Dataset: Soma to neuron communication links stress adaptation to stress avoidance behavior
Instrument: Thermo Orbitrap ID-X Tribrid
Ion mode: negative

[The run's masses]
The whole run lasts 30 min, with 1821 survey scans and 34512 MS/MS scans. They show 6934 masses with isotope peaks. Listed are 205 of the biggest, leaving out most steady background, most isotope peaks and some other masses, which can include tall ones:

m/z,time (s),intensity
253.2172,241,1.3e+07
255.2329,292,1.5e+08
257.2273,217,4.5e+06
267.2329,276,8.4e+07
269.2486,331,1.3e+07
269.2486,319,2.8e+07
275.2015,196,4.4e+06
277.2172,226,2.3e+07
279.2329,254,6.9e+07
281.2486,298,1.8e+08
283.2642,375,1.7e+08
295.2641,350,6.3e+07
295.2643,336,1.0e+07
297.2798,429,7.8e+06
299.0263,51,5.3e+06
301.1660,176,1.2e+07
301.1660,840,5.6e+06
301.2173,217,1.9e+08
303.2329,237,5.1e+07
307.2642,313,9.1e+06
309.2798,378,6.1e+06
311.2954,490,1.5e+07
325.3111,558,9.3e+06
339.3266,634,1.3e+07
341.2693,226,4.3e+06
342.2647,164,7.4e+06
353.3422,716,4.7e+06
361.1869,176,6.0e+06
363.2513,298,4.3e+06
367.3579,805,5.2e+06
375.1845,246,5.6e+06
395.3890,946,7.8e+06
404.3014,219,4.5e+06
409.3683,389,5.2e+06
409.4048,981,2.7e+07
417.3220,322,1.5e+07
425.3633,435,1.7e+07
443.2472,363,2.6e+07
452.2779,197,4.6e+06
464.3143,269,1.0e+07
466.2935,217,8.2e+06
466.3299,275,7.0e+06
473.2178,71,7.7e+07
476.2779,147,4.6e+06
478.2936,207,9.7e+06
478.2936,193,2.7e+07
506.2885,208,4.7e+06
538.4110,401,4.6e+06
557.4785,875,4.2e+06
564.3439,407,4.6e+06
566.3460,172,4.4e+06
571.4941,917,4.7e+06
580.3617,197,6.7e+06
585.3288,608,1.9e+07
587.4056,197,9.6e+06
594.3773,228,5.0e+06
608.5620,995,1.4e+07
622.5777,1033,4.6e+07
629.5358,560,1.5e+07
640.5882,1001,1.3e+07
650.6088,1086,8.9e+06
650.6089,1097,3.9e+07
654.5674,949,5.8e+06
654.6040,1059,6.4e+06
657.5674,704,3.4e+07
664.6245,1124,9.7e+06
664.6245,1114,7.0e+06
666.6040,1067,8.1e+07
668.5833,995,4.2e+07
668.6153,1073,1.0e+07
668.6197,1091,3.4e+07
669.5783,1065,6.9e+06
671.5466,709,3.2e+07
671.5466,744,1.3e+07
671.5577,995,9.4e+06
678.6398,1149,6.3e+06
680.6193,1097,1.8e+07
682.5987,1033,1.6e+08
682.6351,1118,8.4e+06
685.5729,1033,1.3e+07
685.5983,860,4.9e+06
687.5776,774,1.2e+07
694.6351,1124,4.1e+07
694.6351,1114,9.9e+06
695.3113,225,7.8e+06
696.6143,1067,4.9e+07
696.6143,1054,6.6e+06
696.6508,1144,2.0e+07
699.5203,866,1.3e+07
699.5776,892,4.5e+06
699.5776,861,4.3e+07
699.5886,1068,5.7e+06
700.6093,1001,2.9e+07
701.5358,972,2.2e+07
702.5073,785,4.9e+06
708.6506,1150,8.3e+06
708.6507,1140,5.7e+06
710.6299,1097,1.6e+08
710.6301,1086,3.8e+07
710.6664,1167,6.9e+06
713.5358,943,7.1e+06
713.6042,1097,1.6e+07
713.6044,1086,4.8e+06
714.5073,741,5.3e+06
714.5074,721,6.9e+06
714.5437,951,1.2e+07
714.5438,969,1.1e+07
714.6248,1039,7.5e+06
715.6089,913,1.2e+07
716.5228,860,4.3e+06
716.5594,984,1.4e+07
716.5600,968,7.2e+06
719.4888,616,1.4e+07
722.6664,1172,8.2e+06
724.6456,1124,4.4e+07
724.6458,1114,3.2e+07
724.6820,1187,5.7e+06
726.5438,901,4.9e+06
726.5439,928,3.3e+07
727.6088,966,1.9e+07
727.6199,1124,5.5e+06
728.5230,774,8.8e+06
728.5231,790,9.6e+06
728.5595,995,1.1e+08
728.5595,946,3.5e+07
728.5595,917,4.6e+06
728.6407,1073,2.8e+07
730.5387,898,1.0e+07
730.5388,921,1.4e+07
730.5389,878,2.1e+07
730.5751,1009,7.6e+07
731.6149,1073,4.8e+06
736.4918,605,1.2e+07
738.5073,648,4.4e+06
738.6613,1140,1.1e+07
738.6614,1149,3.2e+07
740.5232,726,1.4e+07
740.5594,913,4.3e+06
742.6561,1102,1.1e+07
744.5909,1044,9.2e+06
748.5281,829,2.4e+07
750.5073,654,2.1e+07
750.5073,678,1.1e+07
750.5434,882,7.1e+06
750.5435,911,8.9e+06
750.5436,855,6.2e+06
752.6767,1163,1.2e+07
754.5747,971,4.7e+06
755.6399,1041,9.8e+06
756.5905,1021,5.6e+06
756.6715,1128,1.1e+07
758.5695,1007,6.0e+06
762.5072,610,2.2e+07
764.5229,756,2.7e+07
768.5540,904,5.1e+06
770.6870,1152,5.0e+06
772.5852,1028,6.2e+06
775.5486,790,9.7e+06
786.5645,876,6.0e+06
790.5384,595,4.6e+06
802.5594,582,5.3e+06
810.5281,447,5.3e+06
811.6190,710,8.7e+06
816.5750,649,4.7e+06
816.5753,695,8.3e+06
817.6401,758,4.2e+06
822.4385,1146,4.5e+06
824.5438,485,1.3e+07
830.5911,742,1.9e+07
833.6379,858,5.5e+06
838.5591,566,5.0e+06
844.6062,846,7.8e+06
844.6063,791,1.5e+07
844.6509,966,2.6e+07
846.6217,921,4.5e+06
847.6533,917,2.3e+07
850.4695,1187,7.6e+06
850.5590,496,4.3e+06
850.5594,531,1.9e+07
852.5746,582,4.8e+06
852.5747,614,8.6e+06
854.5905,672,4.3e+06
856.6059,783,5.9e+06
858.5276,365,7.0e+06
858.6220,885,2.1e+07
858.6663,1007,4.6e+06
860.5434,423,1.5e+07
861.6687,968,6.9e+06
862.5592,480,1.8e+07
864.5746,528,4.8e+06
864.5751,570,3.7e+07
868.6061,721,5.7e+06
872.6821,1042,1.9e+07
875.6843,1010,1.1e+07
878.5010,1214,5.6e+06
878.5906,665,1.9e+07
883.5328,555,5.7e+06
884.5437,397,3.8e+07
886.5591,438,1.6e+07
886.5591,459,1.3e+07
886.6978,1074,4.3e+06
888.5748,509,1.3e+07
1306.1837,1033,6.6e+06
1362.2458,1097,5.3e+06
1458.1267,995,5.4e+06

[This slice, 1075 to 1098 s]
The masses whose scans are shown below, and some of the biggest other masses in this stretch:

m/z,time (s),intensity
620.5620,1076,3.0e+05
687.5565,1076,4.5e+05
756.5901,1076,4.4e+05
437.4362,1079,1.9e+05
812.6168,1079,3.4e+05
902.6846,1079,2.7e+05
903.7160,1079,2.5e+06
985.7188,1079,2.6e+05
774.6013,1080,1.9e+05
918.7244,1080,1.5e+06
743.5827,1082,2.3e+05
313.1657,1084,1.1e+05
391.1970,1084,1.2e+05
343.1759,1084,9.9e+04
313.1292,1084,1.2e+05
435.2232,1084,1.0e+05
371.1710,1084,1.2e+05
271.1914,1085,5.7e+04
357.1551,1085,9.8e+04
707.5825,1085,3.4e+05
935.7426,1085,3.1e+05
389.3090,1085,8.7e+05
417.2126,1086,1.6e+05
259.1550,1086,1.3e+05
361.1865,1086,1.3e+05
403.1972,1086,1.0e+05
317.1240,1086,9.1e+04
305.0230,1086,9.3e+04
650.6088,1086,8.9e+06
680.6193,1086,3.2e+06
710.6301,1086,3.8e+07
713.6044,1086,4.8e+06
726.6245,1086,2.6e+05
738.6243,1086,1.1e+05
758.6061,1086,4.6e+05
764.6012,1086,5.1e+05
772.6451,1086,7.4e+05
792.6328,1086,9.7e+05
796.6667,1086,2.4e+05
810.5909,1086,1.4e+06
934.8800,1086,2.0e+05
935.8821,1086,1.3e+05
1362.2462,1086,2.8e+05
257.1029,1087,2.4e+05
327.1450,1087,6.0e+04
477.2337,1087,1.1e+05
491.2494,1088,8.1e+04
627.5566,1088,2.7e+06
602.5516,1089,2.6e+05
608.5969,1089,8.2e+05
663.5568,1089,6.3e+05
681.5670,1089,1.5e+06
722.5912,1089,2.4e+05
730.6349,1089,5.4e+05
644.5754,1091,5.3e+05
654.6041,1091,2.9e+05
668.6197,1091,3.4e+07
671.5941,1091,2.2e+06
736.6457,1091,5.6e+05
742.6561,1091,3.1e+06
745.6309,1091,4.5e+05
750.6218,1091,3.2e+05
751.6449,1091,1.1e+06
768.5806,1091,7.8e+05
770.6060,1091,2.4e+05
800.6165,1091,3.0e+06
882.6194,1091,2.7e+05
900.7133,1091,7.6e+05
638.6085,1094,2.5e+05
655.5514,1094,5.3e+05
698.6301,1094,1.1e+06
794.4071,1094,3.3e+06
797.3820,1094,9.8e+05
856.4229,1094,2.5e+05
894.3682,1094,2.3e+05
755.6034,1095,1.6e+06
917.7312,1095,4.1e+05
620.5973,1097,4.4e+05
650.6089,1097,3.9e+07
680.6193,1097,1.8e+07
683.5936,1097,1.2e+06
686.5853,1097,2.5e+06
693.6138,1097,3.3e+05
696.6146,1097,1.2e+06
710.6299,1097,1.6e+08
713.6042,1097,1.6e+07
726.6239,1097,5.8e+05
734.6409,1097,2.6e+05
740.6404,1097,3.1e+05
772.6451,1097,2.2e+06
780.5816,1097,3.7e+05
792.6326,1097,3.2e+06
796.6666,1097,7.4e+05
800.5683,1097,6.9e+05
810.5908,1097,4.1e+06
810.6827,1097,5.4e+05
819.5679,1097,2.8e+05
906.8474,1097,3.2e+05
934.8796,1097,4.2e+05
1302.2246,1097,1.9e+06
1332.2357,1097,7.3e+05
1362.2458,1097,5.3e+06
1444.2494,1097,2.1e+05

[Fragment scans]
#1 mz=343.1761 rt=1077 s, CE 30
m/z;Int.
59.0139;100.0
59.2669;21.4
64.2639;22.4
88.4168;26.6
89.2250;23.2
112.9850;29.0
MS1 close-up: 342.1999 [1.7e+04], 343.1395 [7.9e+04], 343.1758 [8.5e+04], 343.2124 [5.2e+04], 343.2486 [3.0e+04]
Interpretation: Composition C17H27O7-; not identified further. This scan alone may not settle the call. Some main peaks are unassigned, so the spectrum may be mixed. The spectrum may be mixed.

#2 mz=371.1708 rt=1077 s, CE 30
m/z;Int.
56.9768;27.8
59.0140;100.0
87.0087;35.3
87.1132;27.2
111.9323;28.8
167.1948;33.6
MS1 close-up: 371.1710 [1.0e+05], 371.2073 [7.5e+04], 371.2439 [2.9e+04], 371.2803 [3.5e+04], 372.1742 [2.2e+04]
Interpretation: Best ion formula, uncertain: C18H27O8-. The spectrum may be mixed.

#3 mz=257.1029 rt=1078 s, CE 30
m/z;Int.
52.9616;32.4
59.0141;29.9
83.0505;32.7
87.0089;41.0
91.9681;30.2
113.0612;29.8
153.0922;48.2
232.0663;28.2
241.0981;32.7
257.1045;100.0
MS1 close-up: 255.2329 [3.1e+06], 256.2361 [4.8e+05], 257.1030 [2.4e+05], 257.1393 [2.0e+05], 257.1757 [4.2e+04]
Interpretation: Best ion formula, uncertain: C12H17O6-. The spectrum may be mixed.

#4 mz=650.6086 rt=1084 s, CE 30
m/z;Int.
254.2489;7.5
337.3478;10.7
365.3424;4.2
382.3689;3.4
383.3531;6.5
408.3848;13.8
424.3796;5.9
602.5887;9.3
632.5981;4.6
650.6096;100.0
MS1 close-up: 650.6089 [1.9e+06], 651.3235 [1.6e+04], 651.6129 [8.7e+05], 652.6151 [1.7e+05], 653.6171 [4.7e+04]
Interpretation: Composition C41H80NO4-; not identified further.

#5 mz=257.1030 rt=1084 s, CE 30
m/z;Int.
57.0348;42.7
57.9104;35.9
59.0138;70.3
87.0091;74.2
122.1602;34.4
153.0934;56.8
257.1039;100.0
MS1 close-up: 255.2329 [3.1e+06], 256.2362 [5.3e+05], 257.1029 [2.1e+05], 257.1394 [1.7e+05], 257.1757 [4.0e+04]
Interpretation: Composition C12H17O6-; not identified further.

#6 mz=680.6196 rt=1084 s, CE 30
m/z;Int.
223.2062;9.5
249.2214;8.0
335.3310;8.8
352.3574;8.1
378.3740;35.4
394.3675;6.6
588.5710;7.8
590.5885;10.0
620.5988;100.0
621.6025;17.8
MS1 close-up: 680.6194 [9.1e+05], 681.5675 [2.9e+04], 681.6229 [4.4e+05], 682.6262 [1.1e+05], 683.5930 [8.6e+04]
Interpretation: Composition C42H82NO5-; not identified further.

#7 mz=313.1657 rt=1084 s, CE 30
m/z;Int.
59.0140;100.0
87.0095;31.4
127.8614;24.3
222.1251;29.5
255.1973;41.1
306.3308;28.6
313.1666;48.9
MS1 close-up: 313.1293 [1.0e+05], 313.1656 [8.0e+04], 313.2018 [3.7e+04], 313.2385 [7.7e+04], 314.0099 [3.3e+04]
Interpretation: Best ion formula, uncertain: C16H25O6-. The spectrum may be mixed.

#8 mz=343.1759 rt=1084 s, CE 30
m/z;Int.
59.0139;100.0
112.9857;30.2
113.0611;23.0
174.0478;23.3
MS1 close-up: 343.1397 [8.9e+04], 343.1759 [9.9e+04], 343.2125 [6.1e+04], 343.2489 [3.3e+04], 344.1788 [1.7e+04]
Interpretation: Composition C17H27O7-; not identified further.

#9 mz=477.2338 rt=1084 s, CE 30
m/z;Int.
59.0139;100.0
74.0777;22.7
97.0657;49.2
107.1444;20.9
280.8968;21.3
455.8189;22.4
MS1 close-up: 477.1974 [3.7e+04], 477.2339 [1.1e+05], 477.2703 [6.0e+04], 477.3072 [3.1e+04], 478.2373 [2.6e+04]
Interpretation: Best ion formula, uncertain: C22H37O11-. The spectrum may be mixed.

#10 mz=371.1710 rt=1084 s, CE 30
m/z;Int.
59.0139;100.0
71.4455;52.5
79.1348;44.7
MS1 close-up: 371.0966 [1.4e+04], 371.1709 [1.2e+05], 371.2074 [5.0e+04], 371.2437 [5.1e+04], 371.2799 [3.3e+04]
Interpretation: Composition C18H27O8-; not identified further. This scan alone may not settle the call. The spectrum may be mixed.

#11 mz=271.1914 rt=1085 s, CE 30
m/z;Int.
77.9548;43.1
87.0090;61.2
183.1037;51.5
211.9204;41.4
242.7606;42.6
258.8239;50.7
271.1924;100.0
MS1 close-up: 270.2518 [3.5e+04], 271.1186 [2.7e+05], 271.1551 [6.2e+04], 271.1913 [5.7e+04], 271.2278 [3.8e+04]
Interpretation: Best ion formula, uncertain: C15H27O4-. This scan alone may not settle the call. The spectrum may be mixed.

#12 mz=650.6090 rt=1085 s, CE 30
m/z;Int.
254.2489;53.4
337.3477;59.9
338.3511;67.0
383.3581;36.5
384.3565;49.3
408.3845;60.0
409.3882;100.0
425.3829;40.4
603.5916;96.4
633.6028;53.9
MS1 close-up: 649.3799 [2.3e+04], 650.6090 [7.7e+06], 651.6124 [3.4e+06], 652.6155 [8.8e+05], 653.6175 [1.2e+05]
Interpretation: Composition C41H80NO4-; not identified further.

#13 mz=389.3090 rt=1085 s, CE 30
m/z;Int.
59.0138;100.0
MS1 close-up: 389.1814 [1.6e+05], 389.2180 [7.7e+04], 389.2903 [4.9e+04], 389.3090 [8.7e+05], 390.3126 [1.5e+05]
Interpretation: Best ion formula, uncertain: C22H45O3S-. This scan alone may not settle the call.

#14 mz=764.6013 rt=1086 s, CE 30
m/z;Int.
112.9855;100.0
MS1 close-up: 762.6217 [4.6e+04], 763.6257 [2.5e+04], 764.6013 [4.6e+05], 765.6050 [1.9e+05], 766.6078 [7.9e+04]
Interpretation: Appears at about the same time as scan 4, and together they fit one molecule, C41H81NO4, as [M-H]- there and [M+CF3COO]- here. Likely the lipid Cer 41:1;O3 (C41H81NO4, [M+CF3COO]-). Another ion of the same compound would help confirm this.

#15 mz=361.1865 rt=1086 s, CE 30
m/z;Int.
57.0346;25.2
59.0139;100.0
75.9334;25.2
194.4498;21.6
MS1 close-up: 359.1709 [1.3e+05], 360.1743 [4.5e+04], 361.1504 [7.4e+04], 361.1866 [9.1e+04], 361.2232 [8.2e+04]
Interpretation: Composition C17H29O8-; not identified further. The spectrum may be mixed.

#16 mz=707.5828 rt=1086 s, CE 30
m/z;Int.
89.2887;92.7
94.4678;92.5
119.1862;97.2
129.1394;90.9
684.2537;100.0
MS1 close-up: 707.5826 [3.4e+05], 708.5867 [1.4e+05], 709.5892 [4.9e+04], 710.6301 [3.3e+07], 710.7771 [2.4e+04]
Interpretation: Best ion formula, uncertain: C43H79O7-. This scan alone may not settle the call. Some main peaks are unassigned, so the spectrum may be mixed.

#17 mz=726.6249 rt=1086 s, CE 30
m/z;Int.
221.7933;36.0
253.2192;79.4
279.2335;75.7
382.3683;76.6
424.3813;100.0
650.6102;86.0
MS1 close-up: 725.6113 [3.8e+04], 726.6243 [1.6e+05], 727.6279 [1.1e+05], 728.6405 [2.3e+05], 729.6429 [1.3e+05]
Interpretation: Best ion formula, uncertain: C43H84NO7-.

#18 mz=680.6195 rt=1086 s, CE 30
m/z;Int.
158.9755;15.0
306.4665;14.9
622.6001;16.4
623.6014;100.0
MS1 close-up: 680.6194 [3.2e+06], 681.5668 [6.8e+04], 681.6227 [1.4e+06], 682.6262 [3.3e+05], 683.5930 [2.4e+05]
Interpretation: Best ion formula, uncertain: C42H82NO5-.

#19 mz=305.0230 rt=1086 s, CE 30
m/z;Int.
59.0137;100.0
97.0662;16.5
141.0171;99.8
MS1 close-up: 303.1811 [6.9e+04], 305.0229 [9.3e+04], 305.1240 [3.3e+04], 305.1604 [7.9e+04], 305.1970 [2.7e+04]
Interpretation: Likely salt cluster ion: C8H12O8Na3-. This scan alone may not settle the call. The spectrum may be mixed.

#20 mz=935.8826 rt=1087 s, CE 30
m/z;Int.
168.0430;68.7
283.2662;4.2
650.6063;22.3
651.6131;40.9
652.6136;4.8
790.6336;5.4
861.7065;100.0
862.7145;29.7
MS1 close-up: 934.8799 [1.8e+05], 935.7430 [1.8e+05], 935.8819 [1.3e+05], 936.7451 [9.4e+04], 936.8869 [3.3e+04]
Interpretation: Best ion formula, uncertain: C59H116NO6-. What was isolated is the M+1 isotope of that ion. The spectrum may be mixed.

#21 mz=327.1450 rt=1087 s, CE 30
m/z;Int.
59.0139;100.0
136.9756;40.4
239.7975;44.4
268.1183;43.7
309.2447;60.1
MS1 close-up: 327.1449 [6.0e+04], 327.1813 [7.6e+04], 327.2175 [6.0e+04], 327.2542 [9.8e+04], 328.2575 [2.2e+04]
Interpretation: Best ion formula, uncertain: C16H23O7-. This scan alone may not settle the call. The spectrum may be mixed.

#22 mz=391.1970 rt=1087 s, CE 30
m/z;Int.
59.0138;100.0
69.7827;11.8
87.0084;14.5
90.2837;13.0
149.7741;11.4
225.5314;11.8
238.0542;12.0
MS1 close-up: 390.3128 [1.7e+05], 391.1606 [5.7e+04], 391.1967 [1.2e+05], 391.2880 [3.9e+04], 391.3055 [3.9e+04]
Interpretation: Best ion formula, uncertain: C18H31O9-. The spectrum may be mixed.

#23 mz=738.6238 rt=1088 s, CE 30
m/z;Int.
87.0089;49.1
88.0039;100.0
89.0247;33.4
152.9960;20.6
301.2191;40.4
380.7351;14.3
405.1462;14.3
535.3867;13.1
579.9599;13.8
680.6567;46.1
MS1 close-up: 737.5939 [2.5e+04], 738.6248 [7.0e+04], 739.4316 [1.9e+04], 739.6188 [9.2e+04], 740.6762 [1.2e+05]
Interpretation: Best ion formula, uncertain: C44H84NO7-. Another ion of the same compound would help confirm this.

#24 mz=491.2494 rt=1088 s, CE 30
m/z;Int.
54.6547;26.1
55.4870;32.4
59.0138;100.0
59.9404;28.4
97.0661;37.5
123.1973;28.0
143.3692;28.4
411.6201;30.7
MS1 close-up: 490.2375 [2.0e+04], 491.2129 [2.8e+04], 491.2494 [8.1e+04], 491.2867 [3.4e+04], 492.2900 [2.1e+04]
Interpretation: Composition C23H39O11-; not identified further. Another ion of the same compound would help confirm this. Some main peaks are unassigned, so the spectrum may be mixed.

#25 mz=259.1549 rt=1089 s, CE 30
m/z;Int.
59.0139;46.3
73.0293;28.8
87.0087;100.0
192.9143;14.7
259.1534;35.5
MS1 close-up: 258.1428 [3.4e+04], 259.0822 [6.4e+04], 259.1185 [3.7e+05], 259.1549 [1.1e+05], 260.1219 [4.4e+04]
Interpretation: Composition C13H23O5-; not identified further.

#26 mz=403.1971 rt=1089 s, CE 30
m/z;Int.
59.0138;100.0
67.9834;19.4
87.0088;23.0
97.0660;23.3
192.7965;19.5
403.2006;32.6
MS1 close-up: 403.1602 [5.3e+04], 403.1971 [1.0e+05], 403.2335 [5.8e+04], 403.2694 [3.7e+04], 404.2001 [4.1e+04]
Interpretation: Composition C19H31O9-; not identified further. This scan alone may not settle the call. The spectrum may be mixed.

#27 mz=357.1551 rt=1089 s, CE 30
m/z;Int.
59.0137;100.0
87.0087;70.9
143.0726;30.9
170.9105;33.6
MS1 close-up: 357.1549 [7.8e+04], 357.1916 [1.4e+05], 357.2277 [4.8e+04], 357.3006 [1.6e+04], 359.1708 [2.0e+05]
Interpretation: Composition C17H25O8-; not identified further.

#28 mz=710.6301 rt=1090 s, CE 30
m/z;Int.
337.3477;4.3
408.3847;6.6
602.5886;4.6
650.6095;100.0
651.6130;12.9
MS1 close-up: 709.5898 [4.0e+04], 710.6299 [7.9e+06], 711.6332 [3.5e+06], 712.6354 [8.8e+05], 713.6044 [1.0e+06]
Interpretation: Composition C43H84NO6-; not identified further.

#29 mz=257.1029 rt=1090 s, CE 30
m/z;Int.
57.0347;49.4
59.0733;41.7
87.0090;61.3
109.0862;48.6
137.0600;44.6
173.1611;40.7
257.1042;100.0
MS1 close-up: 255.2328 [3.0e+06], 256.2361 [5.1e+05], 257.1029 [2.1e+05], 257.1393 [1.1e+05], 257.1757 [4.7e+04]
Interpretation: Best ion formula, uncertain: C12H17O6-.

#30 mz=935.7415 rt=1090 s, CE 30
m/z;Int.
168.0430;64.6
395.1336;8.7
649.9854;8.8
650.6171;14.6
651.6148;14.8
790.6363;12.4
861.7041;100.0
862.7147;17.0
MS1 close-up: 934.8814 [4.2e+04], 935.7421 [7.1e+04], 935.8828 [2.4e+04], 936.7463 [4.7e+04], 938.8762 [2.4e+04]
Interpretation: Best ion formula, uncertain: C51H104N2O10P-.

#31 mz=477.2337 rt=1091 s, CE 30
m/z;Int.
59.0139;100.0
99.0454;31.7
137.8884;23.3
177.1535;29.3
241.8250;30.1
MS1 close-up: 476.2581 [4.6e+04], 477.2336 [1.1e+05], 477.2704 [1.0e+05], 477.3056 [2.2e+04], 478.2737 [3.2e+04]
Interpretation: Best ion formula, uncertain: C22H37O11-. The spectrum may be mixed.

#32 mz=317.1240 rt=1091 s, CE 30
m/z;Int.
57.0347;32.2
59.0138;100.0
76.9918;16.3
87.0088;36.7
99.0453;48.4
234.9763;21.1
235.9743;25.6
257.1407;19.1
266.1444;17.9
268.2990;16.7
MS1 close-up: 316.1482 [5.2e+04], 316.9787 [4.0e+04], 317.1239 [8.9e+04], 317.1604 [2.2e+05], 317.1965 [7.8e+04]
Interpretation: Composition C14H21O8-; not identified further. This scan alone may not settle the call. The spectrum may be mixed.

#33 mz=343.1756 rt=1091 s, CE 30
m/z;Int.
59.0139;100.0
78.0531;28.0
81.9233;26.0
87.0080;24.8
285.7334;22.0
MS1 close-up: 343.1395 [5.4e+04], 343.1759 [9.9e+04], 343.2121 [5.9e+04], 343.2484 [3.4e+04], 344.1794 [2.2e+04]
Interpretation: Composition C17H27O7-; not identified further.

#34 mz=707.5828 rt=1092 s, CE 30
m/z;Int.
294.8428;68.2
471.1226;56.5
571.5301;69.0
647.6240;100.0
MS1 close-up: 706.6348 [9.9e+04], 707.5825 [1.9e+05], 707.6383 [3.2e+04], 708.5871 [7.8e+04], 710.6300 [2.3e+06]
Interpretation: Best ion formula, uncertain: C43H79O7-. This scan alone may not settle the call. Some main peaks are unassigned, so the spectrum may be mixed.

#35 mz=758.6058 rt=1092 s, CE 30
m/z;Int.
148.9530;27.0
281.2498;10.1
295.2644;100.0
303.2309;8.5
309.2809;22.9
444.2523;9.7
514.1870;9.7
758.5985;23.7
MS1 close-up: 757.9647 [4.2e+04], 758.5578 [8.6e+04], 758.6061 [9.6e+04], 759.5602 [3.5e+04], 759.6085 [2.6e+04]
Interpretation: Best ion formula, uncertain: C43H85NO7P-. The spectrum may be mixed.

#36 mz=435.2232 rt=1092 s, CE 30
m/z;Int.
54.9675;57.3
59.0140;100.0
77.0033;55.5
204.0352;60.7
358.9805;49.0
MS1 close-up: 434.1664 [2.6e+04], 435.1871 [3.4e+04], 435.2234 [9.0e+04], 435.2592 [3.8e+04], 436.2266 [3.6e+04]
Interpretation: Best ion formula, uncertain: C20H35O10-. This scan alone may not settle the call. Some main peaks are unassigned, so the spectrum may be mixed.

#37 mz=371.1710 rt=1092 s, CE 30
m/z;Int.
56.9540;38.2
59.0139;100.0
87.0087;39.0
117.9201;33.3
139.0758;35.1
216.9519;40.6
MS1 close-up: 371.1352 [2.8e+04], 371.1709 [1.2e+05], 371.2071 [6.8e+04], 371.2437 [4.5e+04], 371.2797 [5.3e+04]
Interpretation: Composition C18H27O8-; not identified further. This scan alone may not settle the call. The spectrum may be mixed.

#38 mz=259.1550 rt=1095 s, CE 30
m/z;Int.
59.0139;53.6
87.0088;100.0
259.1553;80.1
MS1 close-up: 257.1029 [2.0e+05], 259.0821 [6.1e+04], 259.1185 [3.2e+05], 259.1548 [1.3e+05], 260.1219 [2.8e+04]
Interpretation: Composition C13H23O5-; not identified further.

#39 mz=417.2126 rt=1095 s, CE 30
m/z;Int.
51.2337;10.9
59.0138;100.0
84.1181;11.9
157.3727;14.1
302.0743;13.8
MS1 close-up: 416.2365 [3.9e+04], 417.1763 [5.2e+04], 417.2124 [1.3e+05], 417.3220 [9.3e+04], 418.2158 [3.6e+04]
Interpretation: Best ion formula, uncertain: C20H33O9-. The spectrum may be mixed.

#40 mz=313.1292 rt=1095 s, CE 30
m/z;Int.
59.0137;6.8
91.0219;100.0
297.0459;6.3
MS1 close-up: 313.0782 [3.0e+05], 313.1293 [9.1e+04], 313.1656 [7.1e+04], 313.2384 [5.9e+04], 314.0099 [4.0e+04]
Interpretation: Best ion formula, uncertain: C15H21O7-. Another ion of the same compound would help confirm this. Some main peaks are unassigned, so the spectrum may be mixed. The spectrum may be mixed.

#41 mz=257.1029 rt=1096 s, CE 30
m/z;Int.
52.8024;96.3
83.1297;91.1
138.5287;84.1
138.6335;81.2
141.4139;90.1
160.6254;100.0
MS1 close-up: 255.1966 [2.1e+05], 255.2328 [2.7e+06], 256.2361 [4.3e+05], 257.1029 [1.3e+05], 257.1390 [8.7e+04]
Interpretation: Composition C12H17O6-; not identified further. This scan alone may not settle the call.

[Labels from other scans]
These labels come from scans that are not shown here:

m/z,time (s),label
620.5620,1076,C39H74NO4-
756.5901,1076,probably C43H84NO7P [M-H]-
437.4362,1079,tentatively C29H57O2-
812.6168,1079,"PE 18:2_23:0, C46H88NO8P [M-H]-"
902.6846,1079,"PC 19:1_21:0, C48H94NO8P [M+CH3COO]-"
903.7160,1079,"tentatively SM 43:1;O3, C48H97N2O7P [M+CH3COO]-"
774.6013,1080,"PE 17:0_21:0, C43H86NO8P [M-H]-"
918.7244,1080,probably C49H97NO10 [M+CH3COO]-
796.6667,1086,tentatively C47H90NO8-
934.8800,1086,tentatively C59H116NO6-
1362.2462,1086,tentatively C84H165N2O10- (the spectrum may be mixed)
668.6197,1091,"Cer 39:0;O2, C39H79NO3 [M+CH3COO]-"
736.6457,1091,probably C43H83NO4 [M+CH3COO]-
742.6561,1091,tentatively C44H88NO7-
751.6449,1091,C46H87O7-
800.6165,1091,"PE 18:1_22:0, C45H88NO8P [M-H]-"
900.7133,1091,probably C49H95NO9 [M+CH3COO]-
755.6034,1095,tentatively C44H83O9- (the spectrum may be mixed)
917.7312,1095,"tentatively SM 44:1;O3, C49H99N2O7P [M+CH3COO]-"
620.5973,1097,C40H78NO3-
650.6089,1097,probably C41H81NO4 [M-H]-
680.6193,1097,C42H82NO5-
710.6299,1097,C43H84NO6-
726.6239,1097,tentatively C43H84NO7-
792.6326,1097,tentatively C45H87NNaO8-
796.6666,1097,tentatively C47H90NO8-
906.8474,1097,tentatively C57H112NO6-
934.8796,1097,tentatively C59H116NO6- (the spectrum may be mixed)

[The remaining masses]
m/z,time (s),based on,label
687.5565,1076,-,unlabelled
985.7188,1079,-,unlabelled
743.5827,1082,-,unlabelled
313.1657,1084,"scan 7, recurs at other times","tentatively C16H25O6- (the spectrum may be mixed) (perhaps background, or a peak's tail)"
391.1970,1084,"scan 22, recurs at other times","tentatively C18H31O9- (the spectrum may be mixed) (perhaps background, or a peak's tail)"
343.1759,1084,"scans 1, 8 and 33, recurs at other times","probably C17H27O7- (the spectrum may be mixed) (perhaps background, or a peak's tail)"
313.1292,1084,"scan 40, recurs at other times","tentatively C15H21O7- (the spectrum may be mixed) (perhaps background, or a peak's tail)"
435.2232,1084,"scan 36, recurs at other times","tentatively C20H35O10- (the spectrum may be mixed) (perhaps background, or a peak's tail)"
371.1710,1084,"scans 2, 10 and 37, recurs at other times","tentatively C18H27O8- (the spectrum may be mixed) (perhaps background, or a peak's tail)"
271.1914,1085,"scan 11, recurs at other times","tentatively C15H27O4- (the spectrum may be mixed) (perhaps background, or a peak's tail)"
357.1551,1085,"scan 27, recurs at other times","C17H25O8- (perhaps background, or a peak's tail)"
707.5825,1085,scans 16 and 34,tentatively C43H79O7- (the spectrum may be mixed)
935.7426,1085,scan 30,tentatively C51H104N2O10P-
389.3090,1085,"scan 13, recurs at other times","tentatively C22H45O3S- (perhaps background, or a peak's tail)"
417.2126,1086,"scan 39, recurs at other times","tentatively C20H33O9- (the spectrum may be mixed) (perhaps background, or a peak's tail)"
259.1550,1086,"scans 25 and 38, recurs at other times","C13H23O5- (perhaps background, or a peak's tail)"
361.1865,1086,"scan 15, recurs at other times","C17H29O8- (the spectrum may be mixed) (perhaps background, or a peak's tail)"
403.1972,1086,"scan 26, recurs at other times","probably C19H31O9- (the spectrum may be mixed) (perhaps background, or a peak's tail)"
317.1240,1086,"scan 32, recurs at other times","probably C14H21O8- (the spectrum may be mixed) (perhaps background, or a peak's tail)"
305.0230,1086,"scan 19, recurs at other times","probably a salt cluster ion (perhaps background, or a peak's tail)"
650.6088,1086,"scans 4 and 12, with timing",probably [M-H]- of the molecule that gives 764.6012 (likely Cer 41:1;O3)
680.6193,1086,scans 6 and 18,C42H82NO5-
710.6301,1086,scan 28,C43H84NO6-
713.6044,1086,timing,probably [M+NO3]- of the molecule that gives 764.6012 (likely Cer 41:1;O3)
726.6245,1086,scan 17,tentatively C43H84NO7-
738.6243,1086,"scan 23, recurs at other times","tentatively C44H84NO7- (perhaps background, or a peak's tail)"
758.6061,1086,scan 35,tentatively C43H85NO7P- (the spectrum may be mixed)
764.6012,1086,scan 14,"likely Cer 41:1;O3, C41H81NO4 [M+CF3COO]-"
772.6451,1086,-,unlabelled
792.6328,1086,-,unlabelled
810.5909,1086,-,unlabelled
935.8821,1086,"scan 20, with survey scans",probably an isotope peak of 934.8800
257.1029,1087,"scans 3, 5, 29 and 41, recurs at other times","tentatively C12H17O6- (the spectrum may be mixed) (perhaps background, or a peak's tail)"
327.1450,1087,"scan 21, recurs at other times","tentatively C16H23O7- (the spectrum may be mixed) (perhaps background, or a peak's tail)"
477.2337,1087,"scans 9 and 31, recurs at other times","tentatively C22H37O11- (the spectrum may be mixed) (perhaps background, or a peak's tail)"
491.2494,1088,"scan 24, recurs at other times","probably C23H39O11- (the spectrum may be mixed) (perhaps background, or a peak's tail)"
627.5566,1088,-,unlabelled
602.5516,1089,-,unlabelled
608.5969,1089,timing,probably [M-H]- of the molecule that gives 668.6197 (Cer 39:0;O2)
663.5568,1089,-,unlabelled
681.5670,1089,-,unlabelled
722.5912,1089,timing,probably [M+CF3COO]- of the molecule that gives 668.6197 (Cer 39:0;O2)
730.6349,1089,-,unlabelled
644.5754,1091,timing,probably [M+Cl]- of the molecule that gives 668.6197 (Cer 39:0;O2)
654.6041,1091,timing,probably [M+HCOO]- of the molecule that gives 668.6197 (Cer 39:0;O2)
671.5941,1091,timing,probably [M+NO3]- of the molecule that gives 668.6197 (Cer 39:0;O2)
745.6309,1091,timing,probably [M+NO3]- of the molecule that gives 742.6561 (tentatively C42H85NO5)
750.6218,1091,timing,probably [M-H+HCOONa]- of the molecule that gives 742.6561 (tentatively C42H85NO5)
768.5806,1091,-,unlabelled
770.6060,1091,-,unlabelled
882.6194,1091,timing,probably [M-H+CH3COONa]- of the molecule that gives 800.6165 (PE 18:1_22:0)
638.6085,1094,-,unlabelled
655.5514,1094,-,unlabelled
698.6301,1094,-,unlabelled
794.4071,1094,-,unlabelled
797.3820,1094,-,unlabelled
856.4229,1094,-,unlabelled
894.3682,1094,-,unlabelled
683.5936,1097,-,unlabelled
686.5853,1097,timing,probably [M+Cl]- of the molecule that gives 650.6089 (C41H81NO4)
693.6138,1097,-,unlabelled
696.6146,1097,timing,probably [M+HCOO]- of the molecule that gives 650.6089 (C41H81NO4)
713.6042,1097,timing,probably [M+NO3]- of the molecule that gives 650.6089 (C41H81NO4)
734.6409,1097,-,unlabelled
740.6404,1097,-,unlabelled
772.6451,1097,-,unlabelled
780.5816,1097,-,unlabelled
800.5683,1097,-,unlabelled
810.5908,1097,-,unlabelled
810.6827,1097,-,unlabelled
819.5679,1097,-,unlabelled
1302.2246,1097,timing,probably [2M-H]- of the molecule that gives 650.6089 (C41H81NO4)
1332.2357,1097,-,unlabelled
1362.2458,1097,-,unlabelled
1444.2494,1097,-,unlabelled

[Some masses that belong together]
- At 1086 s, 3 masses probably come from one molecule, likely Cer 41:1;O3 (C41H81NO4): 764.6012 [M+CF3COO]-, 650.6088 [M-H]- and 713.6044 [M+NO3]-.
- At 1091 s, 6 masses probably come from one molecule, Cer 39:0;O2 (C39H79NO3): 668.6197 [M+CH3COO]-, 608.5969 [M-H]-, 654.6041 [M+HCOO]-, 644.5754 [M+Cl]-, 671.5941 [M+NO3]- and 722.5912 [M+CF3COO]-.
- At 1091 s, 2 masses probably come from one molecule, PE 18:1_22:0 (C45H88NO8P): 800.6165 [M-H]- and 882.6194 [M-H+CH3COONa]-.
- At 1091 s, 3 masses probably come from one molecule, C42H85NO5: 742.6561 [M+CH3COO]-, 745.6309 [M+NO3]- and 750.6218 [M-H+HCOONa]-.
- At 1097 s, 5 masses probably come from one molecule, C41H81NO4: 650.6089 [M-H]-, 696.6146 [M+HCOO]-, 686.5853 [M+Cl]-, 713.6042 [M+NO3]- and 1302.2246 [2M-H]-.